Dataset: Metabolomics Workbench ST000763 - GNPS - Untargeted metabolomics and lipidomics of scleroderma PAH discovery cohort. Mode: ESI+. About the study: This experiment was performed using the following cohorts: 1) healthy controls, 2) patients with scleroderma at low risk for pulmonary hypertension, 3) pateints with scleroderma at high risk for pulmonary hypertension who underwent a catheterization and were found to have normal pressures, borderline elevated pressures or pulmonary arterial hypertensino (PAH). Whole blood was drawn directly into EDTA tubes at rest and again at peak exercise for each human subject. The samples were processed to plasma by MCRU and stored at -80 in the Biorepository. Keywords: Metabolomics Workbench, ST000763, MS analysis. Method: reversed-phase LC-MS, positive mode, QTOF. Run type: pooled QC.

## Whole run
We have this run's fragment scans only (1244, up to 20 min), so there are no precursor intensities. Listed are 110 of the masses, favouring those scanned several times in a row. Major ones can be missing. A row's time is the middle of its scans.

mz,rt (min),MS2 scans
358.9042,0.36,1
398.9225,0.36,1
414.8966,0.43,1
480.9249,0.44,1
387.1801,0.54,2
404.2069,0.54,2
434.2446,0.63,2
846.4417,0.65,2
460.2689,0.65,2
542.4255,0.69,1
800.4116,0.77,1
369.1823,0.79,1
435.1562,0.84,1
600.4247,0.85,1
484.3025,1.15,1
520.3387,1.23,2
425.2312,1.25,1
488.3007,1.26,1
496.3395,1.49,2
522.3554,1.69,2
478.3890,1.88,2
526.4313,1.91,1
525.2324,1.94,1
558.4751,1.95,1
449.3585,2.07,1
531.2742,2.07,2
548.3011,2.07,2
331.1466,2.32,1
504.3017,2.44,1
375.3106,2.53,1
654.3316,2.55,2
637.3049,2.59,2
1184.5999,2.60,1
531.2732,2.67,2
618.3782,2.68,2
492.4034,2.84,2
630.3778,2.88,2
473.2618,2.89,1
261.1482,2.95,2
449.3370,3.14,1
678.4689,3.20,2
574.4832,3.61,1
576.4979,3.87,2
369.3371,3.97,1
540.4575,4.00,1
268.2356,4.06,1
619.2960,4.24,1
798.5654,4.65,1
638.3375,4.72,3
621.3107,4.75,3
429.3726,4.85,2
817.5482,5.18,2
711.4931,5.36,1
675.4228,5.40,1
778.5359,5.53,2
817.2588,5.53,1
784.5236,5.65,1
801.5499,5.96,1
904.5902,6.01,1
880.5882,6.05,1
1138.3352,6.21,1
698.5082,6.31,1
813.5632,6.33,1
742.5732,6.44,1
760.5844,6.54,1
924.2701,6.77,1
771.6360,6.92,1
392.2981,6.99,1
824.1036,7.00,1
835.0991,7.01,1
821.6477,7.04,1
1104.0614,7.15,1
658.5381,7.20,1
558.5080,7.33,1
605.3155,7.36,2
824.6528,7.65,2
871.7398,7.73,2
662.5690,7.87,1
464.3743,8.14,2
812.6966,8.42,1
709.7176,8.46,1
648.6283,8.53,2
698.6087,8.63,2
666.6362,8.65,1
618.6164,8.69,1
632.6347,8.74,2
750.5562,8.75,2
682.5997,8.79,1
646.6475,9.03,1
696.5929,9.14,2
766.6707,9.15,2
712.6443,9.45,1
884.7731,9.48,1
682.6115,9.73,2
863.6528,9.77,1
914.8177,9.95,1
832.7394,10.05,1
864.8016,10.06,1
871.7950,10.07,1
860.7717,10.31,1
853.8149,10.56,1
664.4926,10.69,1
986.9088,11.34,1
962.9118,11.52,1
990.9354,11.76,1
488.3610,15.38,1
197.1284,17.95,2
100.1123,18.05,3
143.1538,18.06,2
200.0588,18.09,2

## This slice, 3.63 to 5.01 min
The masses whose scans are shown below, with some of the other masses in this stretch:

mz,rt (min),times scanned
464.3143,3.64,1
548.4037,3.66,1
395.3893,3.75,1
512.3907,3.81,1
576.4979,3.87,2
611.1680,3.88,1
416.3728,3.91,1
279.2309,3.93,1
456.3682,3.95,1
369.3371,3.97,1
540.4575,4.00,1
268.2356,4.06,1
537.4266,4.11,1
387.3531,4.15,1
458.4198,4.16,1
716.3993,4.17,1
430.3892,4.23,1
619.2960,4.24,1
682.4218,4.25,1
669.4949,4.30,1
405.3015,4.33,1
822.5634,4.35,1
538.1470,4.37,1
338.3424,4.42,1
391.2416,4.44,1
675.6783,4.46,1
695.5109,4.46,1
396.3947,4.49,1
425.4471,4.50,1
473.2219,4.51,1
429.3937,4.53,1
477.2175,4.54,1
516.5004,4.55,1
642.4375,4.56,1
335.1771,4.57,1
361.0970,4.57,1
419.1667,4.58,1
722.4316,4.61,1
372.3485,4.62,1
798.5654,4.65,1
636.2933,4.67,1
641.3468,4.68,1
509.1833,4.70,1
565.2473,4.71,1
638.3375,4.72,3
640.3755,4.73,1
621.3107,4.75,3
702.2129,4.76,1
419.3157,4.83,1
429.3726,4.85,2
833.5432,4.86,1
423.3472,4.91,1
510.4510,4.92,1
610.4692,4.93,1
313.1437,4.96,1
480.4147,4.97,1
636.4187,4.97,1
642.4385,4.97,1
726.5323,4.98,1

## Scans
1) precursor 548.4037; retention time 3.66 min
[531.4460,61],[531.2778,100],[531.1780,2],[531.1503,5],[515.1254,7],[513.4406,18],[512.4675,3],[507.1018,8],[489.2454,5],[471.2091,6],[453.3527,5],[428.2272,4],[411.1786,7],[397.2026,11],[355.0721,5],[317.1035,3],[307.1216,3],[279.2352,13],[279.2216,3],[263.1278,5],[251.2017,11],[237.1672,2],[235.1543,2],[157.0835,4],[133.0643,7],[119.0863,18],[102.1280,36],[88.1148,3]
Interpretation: Small ions: 119.0863 C9H11+, 102.1280 C6H16N+.

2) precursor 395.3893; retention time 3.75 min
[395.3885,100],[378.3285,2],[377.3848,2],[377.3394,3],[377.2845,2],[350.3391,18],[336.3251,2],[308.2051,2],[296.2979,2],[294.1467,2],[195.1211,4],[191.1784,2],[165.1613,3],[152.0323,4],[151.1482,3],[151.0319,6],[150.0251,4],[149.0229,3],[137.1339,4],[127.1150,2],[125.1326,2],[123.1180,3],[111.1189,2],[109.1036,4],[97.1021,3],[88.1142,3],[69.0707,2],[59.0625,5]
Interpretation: Ion formula C26H51O2+; adduct and structure open. A better scan would help confirm this.

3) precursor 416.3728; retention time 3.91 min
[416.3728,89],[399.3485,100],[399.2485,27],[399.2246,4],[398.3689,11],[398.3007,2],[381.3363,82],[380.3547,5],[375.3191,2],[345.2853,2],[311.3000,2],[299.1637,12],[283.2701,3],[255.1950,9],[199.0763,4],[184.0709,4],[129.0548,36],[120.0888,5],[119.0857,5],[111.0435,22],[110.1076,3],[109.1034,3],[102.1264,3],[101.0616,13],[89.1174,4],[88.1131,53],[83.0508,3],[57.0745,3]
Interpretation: Ion formula C24H50NO4+; adduct and structure open. Confidence 0.98.
Fragment ions:
  m/z 416.3728 C24H50NO4+ (precursor)
  m/z 399.3485 C24H47O4+
  m/z 381.3363 C24H45O3+
  m/z 380.3547 C24H46NO2+
  m/z 129.0548 C6H9O3+
  m/z 119.0857 C9H11+
  m/z 111.0435 C6H7O2+

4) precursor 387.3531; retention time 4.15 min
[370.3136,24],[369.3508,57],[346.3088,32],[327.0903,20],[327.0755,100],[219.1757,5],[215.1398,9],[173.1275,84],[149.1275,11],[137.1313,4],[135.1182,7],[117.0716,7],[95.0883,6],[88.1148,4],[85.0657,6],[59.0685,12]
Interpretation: Small ions: 135.1182 C10H15+, 85.0657 C5H9O+.

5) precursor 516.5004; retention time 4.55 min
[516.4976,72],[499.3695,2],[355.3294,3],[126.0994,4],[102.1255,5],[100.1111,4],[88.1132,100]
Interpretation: Tentative composition C31H66NO4+. A better scan would help confirm this. Confidence 0.69.

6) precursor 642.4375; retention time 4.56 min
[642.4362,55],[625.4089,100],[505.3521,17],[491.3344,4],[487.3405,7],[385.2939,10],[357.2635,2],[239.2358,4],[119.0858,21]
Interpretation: Candidate ion formulas, none certain: C38H60NO7+ 0.71. The first would be C38H56O7 as [M+NH4]+. If C38H60NO7+: fragment formulas: 625.4089 C38H57O7+, 505.3521 C30H49O6+, 487.3405 C30H47O5+, 385.2939 C22H41O5+, 119.0858 C9H11+.

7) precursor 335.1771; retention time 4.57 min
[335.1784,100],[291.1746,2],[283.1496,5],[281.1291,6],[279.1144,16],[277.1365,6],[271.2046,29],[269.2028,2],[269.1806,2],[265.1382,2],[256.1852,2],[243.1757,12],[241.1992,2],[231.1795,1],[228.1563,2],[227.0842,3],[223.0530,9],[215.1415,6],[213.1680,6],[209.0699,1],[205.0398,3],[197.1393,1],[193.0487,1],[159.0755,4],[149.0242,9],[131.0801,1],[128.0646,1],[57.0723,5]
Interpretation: Tentative composition C19H28O3P+. Possibly formed in the source.

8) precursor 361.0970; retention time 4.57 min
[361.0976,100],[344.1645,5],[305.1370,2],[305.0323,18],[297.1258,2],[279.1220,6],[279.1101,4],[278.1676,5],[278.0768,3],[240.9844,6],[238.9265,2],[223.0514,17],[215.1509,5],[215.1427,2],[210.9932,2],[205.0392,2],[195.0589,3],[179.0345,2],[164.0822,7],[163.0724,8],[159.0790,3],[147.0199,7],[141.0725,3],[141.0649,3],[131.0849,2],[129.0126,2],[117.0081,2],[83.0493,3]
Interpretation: Tentative composition C15H23O6P2+. Possibly formed in the source.

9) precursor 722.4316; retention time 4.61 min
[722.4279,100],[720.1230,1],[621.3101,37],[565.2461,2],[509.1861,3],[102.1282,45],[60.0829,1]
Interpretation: Candidate ion formulas, none certain: C35H64NO14+ 0.18. Small ions: 102.1282 C6H16N+.

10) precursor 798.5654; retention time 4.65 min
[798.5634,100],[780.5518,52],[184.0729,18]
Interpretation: Likely formula C44H80NO9P ([M+H]+, ion C44H81NO9P+). Confidence 0.83.
Fragment ions:
  m/z 798.5634 C44H81NO9P+ (precursor)
  m/z 780.5518 C44H79NO8P+
  m/z 184.0729 C5H15NO4P+

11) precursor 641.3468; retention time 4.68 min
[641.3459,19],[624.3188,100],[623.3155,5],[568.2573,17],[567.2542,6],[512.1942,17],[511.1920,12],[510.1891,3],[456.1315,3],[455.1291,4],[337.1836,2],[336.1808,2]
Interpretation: Mass differences fit NH3 to 624.3188.

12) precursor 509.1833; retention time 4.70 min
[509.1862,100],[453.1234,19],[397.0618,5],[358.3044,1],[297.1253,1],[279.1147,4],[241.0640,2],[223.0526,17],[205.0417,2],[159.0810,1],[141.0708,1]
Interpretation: Reads as metal adduct ion. Confidence 0.66.

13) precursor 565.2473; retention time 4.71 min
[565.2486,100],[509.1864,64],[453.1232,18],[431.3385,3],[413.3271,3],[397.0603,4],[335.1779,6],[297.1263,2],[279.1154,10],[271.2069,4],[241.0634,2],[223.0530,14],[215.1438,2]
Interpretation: Tentative composition C29H43O7P2+. Confidence 0.58.
Fragment ions:
  m/z 565.2486 C29H43O7P2+ (precursor)
  m/z 509.1864 C25H35O7P2+
  m/z 453.1232 C21H27O7P2+
  m/z 397.0603 C17H19O7P2+
  m/z 271.2069 C19H27O+
  m/z 223.0530 C11H12O3P+

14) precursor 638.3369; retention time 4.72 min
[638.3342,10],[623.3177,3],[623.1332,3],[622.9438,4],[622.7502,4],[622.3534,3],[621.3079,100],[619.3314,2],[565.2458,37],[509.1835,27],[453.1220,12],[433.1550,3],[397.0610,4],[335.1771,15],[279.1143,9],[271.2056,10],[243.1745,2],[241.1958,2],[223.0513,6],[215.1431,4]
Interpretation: Tentative composition C33H54NO7P2+. Confidence 0.59.
Candidates for C33H50O7P2 [M+NH4]+, with the chance of each:
  CC(C)(C)c1ccc(OP2OCC3(CO2)COP(=O)(Oc2ccc(C(C)(C)C)cc2C(C)(C)C)OC3)c(C(C)(C)C)c1, p=39%
  other, p=61%
Fragment ions:
  m/z 638.3342 C33H54NO7P2+ (precursor)
  m/z 621.3079 C33H51O7P2+
  m/z 565.2458 C29H43O7P2+
  m/z 509.1835 C25H35O7P2+
  m/z 453.1220 C21H27O7P2+
  m/z 397.0610 C17H19O7P2+
  m/z 271.2056 C19H27O+
  m/z 215.1431 C15H19O+

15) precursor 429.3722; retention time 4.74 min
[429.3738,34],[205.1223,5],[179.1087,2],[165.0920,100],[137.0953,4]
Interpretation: Likely formula C29H48O2 ([M+H]+, ion C29H49O2+). Confidence 0.84.
Candidates for C29H48O2 [M+H]+, with the chance of each:
  Cc1c(C)c2c(c(C)c1O)CCC(C)(C=CCC(C)CCCC(C)CCCC(C)C)O2, p=19%
  Cc1c(C)c2c(c(C)c1O)CCC(C)(CCCC(C)CCCC(C)CCC1CC1C)O2, p=5%
  C=C(C)C(CCC(C)CCCC(C)C)CCC1(C)CCc2c(C)c(O)c(C)c(C)c2O1, p=4%
  CCCCCCCCCCCCCC=CCC1(C)CCc2c(C)c(O)c(C)c(C)c2O1, p=3%
  other, p=69%
Fragment ions:
  m/z 429.3738 C29H49O2+ (precursor)
  m/z 205.1223 C13H17O2+
  m/z 165.0920 C10H13O2+

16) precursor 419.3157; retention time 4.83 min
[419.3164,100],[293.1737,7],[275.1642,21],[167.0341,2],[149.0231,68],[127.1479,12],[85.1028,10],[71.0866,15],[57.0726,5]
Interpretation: Likely Diisononyl phthalate, CC(C)CCCCCCOC(=O)c1ccccc1C(=O)OCCCCCCC(C)C or a close isomer (C26H42O4, [M+H]+). Confidence 0.76.
Fragment ions:
  m/z 419.3164 C26H43O4+ (precursor)
  m/z 293.1737 C17H25O4+
  m/z 275.1642 C17H23O3+
  m/z 149.0231 C8H5O3+
  m/z 127.1479 C9H19+
  m/z 71.0866 C5H11+

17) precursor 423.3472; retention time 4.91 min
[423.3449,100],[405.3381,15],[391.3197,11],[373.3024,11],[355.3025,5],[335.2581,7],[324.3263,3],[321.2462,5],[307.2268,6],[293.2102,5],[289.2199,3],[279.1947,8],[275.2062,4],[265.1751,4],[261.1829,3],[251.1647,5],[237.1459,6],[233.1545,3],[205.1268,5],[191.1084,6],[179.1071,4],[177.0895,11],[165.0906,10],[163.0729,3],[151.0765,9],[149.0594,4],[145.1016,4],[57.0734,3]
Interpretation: Tentative composition C26H47O4+. Confidence 0.69.
Fragment ions:
  m/z 423.3449 C26H47O4+ (precursor)
  m/z 405.3381 C26H45O3+
  m/z 391.3197 C25H43O3+
  m/z 355.3025 C25H39O+
  m/z 335.2581 C21H35O3+
  m/z 307.2268 C19H31O3+
  m/z 293.2102 C18H29O3+
  m/z 279.1947 C17H27O3+
  m/z 251.1647 C15H23O3+
  m/z 191.1084 C12H15O2+
  m/z 179.1071 C11H15O2+
  m/z 165.0906 C10H13O2+
  m/z 151.0765 C9H11O2+
  m/z 149.0594 C9H9O2+
  m/z 145.1016 C11H13+

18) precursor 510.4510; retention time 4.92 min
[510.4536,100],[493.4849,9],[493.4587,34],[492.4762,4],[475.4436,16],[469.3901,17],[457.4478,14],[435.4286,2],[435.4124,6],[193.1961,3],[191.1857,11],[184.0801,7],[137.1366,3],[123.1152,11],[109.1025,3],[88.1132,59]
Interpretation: Small ions: 109.1025 C8H13+, 88.1132 C5H14N+.

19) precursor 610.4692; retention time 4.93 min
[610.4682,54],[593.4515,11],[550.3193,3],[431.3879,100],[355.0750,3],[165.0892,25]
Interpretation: Likely formula C35H60O7 ([M+NH4]+, ion C35H64NO7+). A better scan would help confirm this. Confidence 0.77.
Candidates for C35H60O7 [M+NH4]+, with the chance of each:
  Cc1c(C)c2c(c(C)c1OC1OC(CO)C(O)C(O)C1O)CCC(C)(CCCC(C)CCCC(C)CCCC(C)C)O2, p=33%
  Cc1c(C)c2c(c(C)c1OC1OC(C(O)CO)C(O)C1O)CCC(C)(CCCC(C)CCCC(C)CCCC(C)C)O2, p=3%
  other, p=64%
Fragment ions:
  m/z 610.4682 C35H64NO7+ (precursor)
  m/z 431.3879 C29H51O2+

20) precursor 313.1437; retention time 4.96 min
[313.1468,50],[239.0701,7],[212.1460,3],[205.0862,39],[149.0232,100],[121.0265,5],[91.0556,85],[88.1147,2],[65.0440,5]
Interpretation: Likely Benzyl butyl phthalate, CCCCOC(=O)c1ccccc1C(=O)OCc1ccccc1 or a close isomer (C19H20O4, [M+H]+). Confidence 0.81. Likely class: Benzene and substituted derivatives.
Candidates for C19H20O4 [M+H]+, with the chance of each:
  Benzyl butyl phthalate, CCCCOC(=O)c1ccccc1C(=O)OCc1ccccc1, p=45%
  other, p=55%
Fragment ions:
  m/z 313.1468 C19H21O4+ (precursor)
  m/z 239.0701 C15H11O3+
  m/z 205.0862 C12H13O3+
  m/z 149.0232 C8H5O3+
  m/z 91.0556 C7H7+

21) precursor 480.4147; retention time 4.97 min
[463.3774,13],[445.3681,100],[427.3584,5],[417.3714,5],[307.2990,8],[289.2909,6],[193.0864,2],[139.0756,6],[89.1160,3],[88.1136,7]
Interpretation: Candidate ion formulas, none certain: C28H54N3O3+ 0.33.

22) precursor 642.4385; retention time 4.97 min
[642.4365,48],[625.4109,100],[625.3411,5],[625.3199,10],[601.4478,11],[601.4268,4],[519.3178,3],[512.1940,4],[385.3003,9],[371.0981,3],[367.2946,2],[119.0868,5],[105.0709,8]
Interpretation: Tentative composition C38H60NO7+. Confidence 0.51.
Candidates for C38H56O7 [M+NH4]+, with the chance of each:
  CCCCCCCCCCCCCCCC(=O)OCC(O)C1OC(c2ccc(C)cc2)OC2COC(c3ccc(C)cc3)OC21 (in silico), p=10%
  other, p=90%
Fragment ions:
  m/z 642.4365 C38H60NO7+ (precursor)
  m/z 625.4109 C38H57O7+
  m/z 119.0868 C9H11+
  m/z 105.0709 C8H9+

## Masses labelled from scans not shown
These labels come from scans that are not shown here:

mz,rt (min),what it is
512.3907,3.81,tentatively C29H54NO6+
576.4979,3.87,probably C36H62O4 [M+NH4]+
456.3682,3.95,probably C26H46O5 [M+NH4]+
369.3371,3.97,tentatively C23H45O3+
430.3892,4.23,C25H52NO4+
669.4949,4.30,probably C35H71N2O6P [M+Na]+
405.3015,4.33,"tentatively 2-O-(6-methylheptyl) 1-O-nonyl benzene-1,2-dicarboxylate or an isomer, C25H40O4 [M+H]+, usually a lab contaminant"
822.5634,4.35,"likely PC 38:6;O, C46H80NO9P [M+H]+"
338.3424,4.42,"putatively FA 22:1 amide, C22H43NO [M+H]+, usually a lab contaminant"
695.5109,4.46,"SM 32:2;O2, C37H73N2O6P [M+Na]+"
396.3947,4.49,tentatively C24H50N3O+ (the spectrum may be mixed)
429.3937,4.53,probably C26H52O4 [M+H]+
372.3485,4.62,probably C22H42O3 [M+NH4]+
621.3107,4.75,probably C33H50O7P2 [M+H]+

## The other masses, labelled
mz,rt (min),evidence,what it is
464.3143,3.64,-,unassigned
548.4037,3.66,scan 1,unassigned
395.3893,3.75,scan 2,probably C26H51O2+
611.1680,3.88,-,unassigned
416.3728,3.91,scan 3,C24H50NO4+
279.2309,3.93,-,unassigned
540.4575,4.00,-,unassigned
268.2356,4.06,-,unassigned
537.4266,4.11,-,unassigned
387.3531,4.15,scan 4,unassigned
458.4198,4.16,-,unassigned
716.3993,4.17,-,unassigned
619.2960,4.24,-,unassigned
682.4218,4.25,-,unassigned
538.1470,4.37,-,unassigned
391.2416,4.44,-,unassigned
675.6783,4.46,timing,"probably [2M+H]+ of the molecule that gives 338.3424 (putatively FA 22:1 amide), usually a lab contaminant"
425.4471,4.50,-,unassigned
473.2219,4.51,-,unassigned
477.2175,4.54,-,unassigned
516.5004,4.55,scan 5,tentatively C31H66NO4+
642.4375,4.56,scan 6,unassigned
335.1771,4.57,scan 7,tentatively C19H28O3P+
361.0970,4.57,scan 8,tentatively C15H23O6P2+
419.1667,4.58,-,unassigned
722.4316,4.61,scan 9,unassigned
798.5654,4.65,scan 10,probably C44H80NO9P [M+H]+
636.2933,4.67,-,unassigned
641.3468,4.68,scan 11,unassigned
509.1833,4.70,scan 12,probably a metal adduct ion
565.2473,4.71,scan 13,tentatively C29H43O7P2+
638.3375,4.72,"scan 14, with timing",probably [M+NH4]+ of the molecule that gives 621.3107 (C33H50O7P2)
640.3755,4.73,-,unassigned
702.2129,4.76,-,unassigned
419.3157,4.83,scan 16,"likely Diisononyl phthalate or an isomer, C26H42O4 [M+H]+, usually a lab contaminant"
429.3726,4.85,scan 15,probably C29H48O2 [M+H]+
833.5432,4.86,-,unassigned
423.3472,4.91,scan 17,tentatively C26H47O4+
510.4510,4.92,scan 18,unassigned
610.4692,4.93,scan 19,probably C35H60O7 [M+NH4]+
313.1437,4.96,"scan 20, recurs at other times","likely Benzyl butyl phthalate or an isomer, C19H20O4 [M+H]+, usually a lab contaminant (perhaps background, or a peak's tail)"
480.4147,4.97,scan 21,unassigned
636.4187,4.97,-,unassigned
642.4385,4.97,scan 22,tentatively C38H60NO7+
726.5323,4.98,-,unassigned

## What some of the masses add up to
- At 4.42 min, 2 masses probably come from one molecule, putatively FA 22:1 amide (C22H43NO), usually a lab contaminant: 338.3424 [M+H]+ and 675.6783 [2M+H]+.
- At 4.75 min, 2 masses probably come from one molecule, C33H50O7P2: 621.3107 [M+H]+ and 638.3375 [M+NH4]+.